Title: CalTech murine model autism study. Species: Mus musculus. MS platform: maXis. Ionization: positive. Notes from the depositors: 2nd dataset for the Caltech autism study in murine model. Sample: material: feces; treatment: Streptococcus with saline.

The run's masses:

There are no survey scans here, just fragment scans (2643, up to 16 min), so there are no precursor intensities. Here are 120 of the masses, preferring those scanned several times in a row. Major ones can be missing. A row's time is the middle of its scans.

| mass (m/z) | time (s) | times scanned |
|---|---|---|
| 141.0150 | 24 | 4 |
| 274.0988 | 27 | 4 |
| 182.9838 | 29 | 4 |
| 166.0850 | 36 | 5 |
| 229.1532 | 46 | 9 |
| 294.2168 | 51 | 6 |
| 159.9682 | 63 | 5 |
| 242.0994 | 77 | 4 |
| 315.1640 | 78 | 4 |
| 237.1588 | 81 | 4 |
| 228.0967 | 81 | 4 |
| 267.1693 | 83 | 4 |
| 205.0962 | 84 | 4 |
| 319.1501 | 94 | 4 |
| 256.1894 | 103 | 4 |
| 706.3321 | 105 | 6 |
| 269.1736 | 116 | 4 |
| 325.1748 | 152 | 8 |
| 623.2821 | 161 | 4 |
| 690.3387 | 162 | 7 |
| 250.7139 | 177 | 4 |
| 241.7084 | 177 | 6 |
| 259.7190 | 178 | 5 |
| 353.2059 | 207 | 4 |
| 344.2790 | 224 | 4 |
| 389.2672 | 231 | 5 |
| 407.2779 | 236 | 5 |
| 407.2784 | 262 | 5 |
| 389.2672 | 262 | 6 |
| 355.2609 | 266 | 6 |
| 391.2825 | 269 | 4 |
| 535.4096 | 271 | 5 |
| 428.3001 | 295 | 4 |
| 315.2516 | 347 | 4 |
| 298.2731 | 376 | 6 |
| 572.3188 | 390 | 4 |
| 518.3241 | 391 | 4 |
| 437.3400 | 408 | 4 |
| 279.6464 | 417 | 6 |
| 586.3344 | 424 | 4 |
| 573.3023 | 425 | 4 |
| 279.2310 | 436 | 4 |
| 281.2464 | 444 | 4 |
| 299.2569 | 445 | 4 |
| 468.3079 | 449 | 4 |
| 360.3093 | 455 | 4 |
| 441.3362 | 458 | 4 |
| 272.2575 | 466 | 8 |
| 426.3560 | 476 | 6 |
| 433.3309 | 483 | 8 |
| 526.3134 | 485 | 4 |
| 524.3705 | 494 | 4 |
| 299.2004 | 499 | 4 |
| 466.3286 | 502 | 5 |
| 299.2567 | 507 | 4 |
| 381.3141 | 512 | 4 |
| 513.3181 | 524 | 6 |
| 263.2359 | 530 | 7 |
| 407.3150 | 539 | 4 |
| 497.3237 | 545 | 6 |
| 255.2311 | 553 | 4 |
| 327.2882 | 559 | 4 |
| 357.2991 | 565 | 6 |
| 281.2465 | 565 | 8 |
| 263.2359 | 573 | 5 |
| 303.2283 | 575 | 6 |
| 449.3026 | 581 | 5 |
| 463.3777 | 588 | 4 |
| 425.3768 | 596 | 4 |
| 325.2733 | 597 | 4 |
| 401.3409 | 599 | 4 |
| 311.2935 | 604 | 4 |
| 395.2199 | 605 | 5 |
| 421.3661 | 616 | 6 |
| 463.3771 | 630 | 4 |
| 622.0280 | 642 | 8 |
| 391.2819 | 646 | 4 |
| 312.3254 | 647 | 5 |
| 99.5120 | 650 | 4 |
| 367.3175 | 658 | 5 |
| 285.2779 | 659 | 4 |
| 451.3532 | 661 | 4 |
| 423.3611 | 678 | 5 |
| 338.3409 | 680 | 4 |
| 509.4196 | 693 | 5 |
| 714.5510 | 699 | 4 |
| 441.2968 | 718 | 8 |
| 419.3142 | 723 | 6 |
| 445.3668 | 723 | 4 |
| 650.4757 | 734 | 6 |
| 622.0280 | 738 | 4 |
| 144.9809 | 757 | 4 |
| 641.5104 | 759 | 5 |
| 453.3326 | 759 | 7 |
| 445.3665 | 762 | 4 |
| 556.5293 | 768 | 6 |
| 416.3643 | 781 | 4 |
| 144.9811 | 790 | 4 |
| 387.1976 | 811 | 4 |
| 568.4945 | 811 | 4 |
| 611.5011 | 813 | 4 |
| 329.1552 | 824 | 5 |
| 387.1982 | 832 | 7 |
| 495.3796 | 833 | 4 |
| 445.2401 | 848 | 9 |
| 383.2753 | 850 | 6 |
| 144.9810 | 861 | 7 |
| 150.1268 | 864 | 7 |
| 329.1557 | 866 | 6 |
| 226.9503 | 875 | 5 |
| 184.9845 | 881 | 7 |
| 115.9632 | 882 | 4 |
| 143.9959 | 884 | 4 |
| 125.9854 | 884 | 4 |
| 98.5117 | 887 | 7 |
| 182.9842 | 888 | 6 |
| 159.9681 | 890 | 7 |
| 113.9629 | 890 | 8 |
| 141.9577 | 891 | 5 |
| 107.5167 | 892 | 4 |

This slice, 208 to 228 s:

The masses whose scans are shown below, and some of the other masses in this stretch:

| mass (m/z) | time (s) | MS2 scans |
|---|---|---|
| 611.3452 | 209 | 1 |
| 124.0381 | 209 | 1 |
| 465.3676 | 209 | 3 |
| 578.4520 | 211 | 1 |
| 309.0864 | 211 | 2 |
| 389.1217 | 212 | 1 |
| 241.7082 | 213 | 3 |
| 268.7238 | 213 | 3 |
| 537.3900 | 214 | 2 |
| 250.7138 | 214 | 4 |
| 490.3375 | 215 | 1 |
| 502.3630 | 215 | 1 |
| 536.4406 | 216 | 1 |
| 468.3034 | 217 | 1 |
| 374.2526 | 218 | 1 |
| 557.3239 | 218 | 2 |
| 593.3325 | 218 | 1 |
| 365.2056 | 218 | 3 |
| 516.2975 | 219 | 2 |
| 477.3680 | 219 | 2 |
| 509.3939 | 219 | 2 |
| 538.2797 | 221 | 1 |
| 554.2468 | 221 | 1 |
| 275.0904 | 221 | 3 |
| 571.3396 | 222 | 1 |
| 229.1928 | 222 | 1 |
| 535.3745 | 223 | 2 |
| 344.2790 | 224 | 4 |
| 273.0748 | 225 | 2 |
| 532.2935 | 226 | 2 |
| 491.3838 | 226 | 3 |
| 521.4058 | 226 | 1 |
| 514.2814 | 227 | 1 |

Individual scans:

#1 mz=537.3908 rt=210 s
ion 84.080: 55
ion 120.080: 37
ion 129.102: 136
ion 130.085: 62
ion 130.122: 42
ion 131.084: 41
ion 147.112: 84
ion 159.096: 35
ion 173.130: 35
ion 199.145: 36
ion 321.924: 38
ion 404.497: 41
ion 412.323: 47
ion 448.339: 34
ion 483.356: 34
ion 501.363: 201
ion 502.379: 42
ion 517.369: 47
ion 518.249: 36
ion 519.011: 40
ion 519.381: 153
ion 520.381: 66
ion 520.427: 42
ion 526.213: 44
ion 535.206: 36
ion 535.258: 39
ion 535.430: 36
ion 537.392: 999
Neutral losses: H2O to 519.381, 3 H2O to 483.356. Fragments with one fitting formula: 147.112 C6H15N2O2+, 130.122 C7H16NO+, 129.102 C6H13N2O+, 120.080 C8H10N+, 84.080 C5H10N+. Possible markers: 120.080 (phenylalanine immonium), 84.080 (lysine or pipecolate immonium).

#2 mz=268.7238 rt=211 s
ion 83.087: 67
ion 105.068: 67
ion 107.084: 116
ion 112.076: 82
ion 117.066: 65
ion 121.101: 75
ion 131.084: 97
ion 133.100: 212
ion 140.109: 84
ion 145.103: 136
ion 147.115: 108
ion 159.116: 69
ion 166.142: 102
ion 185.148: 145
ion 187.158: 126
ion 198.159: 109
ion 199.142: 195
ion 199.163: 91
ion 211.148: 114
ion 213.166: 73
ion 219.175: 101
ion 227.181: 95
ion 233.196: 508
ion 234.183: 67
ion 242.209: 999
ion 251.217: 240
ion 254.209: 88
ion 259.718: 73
No confident match or formula.

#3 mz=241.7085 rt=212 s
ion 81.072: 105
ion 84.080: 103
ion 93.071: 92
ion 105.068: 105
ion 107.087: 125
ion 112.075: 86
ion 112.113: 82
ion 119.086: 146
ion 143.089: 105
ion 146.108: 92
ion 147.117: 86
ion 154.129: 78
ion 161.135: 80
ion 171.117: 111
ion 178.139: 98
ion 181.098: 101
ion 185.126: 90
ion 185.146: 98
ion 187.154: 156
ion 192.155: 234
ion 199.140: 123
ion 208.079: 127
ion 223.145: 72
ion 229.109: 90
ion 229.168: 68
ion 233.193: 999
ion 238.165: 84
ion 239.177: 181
Unassigned.

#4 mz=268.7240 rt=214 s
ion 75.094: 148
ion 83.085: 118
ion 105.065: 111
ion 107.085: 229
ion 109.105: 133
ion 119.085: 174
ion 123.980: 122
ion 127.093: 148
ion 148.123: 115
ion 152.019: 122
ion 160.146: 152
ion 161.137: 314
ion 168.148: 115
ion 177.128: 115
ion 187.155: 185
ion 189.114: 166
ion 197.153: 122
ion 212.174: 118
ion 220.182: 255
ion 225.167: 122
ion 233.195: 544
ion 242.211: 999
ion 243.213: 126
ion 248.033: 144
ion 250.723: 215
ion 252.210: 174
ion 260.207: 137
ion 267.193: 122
Unknown.

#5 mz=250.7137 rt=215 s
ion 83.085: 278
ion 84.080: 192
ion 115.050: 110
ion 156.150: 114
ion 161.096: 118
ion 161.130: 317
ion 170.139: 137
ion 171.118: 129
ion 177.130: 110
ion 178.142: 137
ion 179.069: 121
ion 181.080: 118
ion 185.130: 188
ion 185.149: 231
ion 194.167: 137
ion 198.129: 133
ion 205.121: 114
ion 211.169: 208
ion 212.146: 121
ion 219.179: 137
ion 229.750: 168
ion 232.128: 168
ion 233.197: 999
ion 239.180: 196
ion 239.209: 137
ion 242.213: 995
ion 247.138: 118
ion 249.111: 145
Not annotated.

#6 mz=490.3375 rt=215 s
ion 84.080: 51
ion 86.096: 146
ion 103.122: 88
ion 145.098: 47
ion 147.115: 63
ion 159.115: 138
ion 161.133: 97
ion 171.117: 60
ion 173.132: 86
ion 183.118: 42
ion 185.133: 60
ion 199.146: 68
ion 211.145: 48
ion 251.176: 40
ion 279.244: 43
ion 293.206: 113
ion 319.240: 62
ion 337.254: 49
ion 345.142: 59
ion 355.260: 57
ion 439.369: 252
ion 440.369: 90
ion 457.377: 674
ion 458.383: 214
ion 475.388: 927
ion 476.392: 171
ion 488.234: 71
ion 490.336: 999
Fragments with one fitting formula: 173.132 C13H17+, 171.117 C13H15+, 161.133 C12H17+, 103.122 C5H15N2+, 86.096 C5H12N+, 84.080 C5H10N+. Possible markers: 86.096 (leucine or isoleucine immonium).

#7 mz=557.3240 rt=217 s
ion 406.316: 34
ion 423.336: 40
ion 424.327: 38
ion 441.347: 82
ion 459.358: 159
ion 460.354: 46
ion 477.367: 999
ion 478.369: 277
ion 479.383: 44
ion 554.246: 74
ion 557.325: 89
Ion formula probably C28H49N2O7S+.
Fragment ions:
- 557.325: C28H49N2O7S+ (precursor)
- 477.367: C28H49N2O4+ (loss of SO3)
- 459.358: C28H47N2O3+ (loss of H2O4S)
- 441.347: C25H49N2O2S+

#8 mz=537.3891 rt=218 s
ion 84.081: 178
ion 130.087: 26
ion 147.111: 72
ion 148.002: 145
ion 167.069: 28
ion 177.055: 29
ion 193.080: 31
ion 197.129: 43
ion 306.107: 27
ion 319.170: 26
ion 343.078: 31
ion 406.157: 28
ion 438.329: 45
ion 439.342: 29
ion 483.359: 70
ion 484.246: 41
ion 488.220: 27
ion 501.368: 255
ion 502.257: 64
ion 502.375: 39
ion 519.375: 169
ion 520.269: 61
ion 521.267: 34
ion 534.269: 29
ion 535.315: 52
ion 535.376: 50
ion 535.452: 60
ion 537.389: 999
The ion is C30H53N2O6+. Class: Steroids and steroid derivatives.
Fragment ions:
- 537.389: C30H53N2O6+ (precursor)
- 519.375: C30H51N2O5+ (loss of H2O)
- 502.375: C30H50N2O4+•
- 501.368: C30H49N2O4+ (loss of 2 H2O)
- 483.359: C30H47N2O3+ (loss of 3 H2O)
- 438.329: C26H46O5+•
- 193.080: C6H13N2O5+
- 177.055: C10H9O3+
- 167.069: C9H11O3+
- 147.111: C6H15N2O2+
- 84.081: C5H10N+

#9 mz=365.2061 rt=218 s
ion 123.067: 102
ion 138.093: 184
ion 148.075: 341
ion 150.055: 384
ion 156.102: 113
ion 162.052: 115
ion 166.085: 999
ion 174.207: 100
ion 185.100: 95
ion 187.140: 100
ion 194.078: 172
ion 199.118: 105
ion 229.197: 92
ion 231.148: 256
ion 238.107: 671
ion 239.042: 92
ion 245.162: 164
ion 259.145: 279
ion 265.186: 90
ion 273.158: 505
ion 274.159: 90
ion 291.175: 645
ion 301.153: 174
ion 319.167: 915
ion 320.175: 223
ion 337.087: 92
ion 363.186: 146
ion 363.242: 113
Ion formula probably C19H29N2O5+.
Fragment ions:
- 301.153: C17H21N2O3+
- 273.158: C16H21N2O2+ (loss of C3H8O3)
- 245.162: C15H21N2O+
- 238.107: C12H16NO4+
- 231.148: C14H19N2O+
- 166.085: C9H12NO2+
- 156.102: C8H14NO2+
- 150.055: C8H8NO2+
- 148.075: C9H10NO+
- 123.067: C7H9NO+•

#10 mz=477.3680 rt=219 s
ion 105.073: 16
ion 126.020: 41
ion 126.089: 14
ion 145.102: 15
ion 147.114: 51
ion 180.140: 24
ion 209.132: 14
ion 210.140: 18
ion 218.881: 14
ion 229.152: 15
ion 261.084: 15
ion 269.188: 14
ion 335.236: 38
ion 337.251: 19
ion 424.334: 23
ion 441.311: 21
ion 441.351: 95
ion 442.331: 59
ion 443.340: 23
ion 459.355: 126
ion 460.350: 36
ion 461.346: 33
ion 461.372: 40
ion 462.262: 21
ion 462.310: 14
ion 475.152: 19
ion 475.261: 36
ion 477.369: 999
Ion formula probably C28H49N2O4+.

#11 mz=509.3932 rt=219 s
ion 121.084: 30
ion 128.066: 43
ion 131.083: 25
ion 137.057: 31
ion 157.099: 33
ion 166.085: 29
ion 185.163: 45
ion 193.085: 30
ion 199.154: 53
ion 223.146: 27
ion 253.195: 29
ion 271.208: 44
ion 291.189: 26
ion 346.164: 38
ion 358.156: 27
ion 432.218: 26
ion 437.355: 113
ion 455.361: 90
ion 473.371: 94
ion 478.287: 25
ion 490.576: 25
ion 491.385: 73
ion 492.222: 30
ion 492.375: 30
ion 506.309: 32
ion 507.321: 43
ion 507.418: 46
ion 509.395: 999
Ion formula probably C29H53N2O5+.

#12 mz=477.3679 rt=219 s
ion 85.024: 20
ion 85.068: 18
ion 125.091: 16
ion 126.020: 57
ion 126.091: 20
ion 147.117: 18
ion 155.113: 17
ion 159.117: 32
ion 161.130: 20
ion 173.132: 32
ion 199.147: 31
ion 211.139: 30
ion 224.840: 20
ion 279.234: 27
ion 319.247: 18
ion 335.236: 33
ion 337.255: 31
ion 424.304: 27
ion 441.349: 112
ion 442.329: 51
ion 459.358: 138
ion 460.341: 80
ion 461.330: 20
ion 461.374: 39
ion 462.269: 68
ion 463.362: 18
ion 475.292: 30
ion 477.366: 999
Ion formula probably C28H49N2O4+.

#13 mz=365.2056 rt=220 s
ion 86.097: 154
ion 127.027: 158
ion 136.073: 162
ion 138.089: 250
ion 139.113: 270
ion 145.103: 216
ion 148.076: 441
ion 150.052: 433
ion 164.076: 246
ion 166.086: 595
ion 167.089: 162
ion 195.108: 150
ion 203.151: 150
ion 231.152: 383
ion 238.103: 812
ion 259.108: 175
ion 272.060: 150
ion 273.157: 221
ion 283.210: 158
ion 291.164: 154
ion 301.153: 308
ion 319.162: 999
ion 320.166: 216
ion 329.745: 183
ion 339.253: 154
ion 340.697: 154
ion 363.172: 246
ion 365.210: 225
Ion formula probably C19H29N2O5+. A better scan would help confirm this.

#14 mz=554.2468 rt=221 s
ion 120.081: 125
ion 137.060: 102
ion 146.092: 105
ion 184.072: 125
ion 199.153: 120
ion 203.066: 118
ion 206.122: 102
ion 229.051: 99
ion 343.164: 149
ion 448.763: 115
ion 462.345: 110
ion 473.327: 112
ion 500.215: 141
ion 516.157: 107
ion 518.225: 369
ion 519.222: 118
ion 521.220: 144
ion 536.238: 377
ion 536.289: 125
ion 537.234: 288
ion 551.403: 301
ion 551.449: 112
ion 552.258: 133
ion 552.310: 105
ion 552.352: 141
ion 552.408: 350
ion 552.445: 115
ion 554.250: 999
Neutral losses: 2 H2O to 518.225, 3 H2O to 500.215. Fragments with one fitting formula: 137.060 C8H9O2+, 120.081 C8H10N+. Possible markers: 120.081 (phenylalanine immonium).

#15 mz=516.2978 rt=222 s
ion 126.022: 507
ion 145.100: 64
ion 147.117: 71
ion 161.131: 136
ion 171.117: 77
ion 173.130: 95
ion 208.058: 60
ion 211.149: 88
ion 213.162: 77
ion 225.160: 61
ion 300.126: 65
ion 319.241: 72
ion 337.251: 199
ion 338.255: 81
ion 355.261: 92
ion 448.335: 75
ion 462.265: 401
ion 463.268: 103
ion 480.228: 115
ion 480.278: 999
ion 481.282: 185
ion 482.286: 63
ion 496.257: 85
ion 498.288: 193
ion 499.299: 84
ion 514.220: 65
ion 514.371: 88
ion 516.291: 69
taurohyocholic acid, CC(CCC(=O)NCCS(=O)(=O)O)C1CCC2C3C(O)C(O)C4CC(O)CCC4(C)C3CCC12C or a close isomer (C26H45NO7S, [M+H]+). Class: Steroids and steroid derivatives.
Fragment ions:
- 516.291: C26H46NO7S+ (precursor)
- 498.288: C26H44NO6S+ (loss of H2O)
- 480.278: C26H42NO5S+ (loss of 2 H2O)
- 462.265: C26H40NO4S+ (loss of 3 H2O)
- 355.261: C24H35O2+
- 337.251: C24H33O+
- 319.241: C24H31+
- 300.126: C14H22NO4S+
- 213.162: C16H21+
- 211.149: C13H23S+
- 208.058: C10H10NO4+
- 171.117: C13H15+
- 161.131: C12H17+
- 147.117: C11H15+
- 145.100: C11H13+
- 126.022: C2H8NO3S+
Candidates for C26H45NO7S [M+H]+, with the chance of each:
- taurohyocholic acid, CC(CCC(=O)NCCS(=O)(=O)O)C1CCC2C3C(O)C(O)C4CC(O)CCC4(C)C3CCC12C 29%
- CC(CCC(=O)NCCS(=O)(=O)O)C1CCC2C3CC(O)C4CC(O)CCC4(C)C3CC(O)C12C 7%
- CC(CCC(=O)NCCS(=O)(=O)O)C1CCC2C3(O)CCC4CC(O)CCC4(C)C3CC(O)C12C 5%
- something else 59%

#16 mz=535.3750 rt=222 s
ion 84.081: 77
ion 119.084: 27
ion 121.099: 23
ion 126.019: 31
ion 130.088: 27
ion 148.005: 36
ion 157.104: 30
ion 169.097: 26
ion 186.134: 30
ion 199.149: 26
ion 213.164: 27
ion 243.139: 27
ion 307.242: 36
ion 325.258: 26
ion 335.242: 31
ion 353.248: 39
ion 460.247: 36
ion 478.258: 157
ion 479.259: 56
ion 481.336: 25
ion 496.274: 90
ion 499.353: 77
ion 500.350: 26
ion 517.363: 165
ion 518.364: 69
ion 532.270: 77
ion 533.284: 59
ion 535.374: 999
Ion formula probably C30H51N2O6+. A better scan would help confirm this.

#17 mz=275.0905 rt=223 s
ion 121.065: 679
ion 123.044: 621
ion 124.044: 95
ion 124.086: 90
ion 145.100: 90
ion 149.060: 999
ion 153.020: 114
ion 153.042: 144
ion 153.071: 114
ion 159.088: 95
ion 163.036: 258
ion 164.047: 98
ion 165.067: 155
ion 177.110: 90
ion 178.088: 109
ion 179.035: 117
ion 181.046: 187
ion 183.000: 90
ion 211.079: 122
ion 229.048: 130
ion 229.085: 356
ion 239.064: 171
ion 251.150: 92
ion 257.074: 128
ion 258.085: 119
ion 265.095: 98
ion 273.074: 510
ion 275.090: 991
Likely formula C15H14O5 ([M+H]+, ion C15H15O5+).
Fragment ions:
- 275.090: C15H15O5+ (precursor)
- 229.085: C14H13O3+ (loss of CH2O2)
- 229.048: C13H9O4+ (loss of C2H6O)
- 149.060: C9H9O2+
- 145.100: C11H13+
- 123.044: C7H7O2+
- 121.065: C8H9O+

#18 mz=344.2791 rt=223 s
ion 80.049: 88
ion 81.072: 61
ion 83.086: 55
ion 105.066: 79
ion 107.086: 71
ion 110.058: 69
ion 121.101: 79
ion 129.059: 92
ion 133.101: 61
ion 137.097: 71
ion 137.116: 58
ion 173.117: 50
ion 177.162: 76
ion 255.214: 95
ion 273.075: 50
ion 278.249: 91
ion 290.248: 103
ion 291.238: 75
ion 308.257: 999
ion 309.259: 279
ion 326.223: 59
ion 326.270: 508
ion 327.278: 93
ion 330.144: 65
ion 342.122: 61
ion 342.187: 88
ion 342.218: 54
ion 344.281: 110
The ion is C19H38NO4+.
Fragment ions:
- 344.281: C19H38NO4+ (precursor)
- 308.257: C19H34NO2+ (loss of 2 H2O)
- 177.162: C13H21+
- 173.117: C9H17O3+
- 133.101: C10H13+
- 121.101: C9H13+
- 107.086: C8H11+
- 83.086: C6H11+
- 80.049: C5H6N+

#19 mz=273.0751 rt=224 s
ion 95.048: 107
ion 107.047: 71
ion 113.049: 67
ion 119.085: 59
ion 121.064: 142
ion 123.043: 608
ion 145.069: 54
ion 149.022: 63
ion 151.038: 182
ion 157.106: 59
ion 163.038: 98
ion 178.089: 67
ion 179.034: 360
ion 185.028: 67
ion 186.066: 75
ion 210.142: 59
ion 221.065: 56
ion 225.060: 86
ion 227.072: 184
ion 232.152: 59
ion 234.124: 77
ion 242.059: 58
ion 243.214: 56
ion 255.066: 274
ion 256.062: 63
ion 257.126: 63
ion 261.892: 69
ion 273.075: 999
The ion is C15H13O5+.
Fragment ions:
- 273.075: C15H13O5+ (precursor)
- 186.066: C12H10O2+•
- 179.034: C9H7O4+ (loss of C6H6O)
- 163.038: C9H7O3+
- 151.038: C8H7O3+
- 149.022: C8H5O3+
- 123.043: C7H7O2+
- 121.064: C8H9O+
- 95.048: C6H7O+

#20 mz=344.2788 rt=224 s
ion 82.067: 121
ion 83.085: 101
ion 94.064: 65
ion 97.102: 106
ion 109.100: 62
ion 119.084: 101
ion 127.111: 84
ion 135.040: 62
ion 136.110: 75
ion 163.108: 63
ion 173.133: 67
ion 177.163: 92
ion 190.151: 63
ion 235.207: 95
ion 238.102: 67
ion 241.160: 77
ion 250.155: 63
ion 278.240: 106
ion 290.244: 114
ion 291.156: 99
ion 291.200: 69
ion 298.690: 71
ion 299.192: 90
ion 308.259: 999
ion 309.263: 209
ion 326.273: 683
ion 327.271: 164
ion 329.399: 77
The ion is C19H38NO4+.

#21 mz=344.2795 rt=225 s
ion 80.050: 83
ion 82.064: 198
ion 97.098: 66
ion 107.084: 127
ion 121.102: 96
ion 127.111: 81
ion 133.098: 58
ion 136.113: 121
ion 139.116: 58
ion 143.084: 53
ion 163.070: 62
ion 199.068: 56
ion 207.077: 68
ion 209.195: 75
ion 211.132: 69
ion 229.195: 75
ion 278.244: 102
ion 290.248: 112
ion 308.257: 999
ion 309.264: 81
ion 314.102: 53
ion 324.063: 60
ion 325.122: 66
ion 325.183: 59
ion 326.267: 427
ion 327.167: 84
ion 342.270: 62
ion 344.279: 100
The ion is C19H38NO4+.
Fragment ions:
- 344.279: C19H38NO4+ (precursor)
- 326.267: C19H36NO3+ (loss of H2O)
- 308.257: C19H34NO2+ (loss of 2 H2O)
- 229.195: C17H25+
- 127.111: C8H15O+
- 82.064: C5H8N+
- 80.050: C5H6N+

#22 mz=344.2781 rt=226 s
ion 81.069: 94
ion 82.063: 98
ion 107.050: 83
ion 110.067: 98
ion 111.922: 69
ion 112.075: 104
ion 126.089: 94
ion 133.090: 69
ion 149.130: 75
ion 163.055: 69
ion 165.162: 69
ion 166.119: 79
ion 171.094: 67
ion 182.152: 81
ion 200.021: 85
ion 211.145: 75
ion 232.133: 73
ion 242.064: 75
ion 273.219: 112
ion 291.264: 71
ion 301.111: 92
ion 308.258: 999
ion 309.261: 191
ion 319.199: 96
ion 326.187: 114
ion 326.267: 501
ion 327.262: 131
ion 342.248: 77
The ion is C19H38NO4+.
Fragment ions:
- 326.267: C19H36NO3+ (loss of H2O)
- 308.258: C19H34NO2+ (loss of 2 H2O)
- 273.219: C19H29O+
- 165.162: C12H21+
- 112.075: C6H10NO+
- 107.050: C7H7O+
- 81.069: C6H9+

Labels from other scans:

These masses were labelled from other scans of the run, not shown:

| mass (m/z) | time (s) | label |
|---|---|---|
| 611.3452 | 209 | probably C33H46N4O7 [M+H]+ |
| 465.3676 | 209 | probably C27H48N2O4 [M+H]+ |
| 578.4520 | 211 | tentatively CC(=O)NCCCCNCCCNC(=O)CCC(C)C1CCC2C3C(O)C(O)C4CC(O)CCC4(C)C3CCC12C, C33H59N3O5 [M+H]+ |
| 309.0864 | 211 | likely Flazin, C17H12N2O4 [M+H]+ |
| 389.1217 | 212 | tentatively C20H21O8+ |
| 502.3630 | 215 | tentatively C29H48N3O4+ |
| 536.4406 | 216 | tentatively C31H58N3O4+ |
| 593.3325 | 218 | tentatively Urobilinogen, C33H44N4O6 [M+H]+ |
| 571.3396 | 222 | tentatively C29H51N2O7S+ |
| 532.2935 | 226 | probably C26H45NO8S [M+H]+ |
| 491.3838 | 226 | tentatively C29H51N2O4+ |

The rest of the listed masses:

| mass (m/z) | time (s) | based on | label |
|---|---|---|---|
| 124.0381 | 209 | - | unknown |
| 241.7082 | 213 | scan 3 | unknown |
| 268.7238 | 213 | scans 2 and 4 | unknown |
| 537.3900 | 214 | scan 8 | C30H53N2O6+ |
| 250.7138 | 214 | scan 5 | unknown |
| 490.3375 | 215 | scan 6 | unknown |
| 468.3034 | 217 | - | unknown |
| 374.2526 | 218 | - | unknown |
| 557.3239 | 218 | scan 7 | tentatively C28H49N2O7S+ |
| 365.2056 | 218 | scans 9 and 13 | tentatively C19H29N2O5+ |
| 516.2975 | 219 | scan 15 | taurohyocholic acid or an isomer, C26H45NO7S [M+H]+ |
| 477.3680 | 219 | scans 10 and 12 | tentatively C28H49N2O4+ |
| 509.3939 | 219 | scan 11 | tentatively C29H53N2O5+ |
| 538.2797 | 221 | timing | probably [M+Na]+ of the molecule that gives 516.2975 (taurohyocholic acid or an isomer) |
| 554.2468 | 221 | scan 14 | unknown |
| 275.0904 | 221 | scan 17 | probably C15H14O5 [M+H]+ |
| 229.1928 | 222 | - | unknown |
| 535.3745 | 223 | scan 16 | tentatively C30H51N2O6+ |
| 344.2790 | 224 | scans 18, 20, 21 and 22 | C19H38NO4+ |
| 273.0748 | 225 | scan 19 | C15H13O5+ |
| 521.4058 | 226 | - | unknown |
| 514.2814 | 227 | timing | probably [M+H-H2O]+ of the molecule that gives 532.2935 (C26H45NO8S) |

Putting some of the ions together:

- At 219 s, 2 masses probably come from one molecule, taurohyocholic acid or an isomer (C26H45NO7S): 516.2975 [M+H]+ and 538.2797 [M+Na]+.
- At 226 s, 2 masses probably come from one molecule, C26H45NO8S: 532.2935 [M+H]+ and 514.2814 [M+H-H2O]+.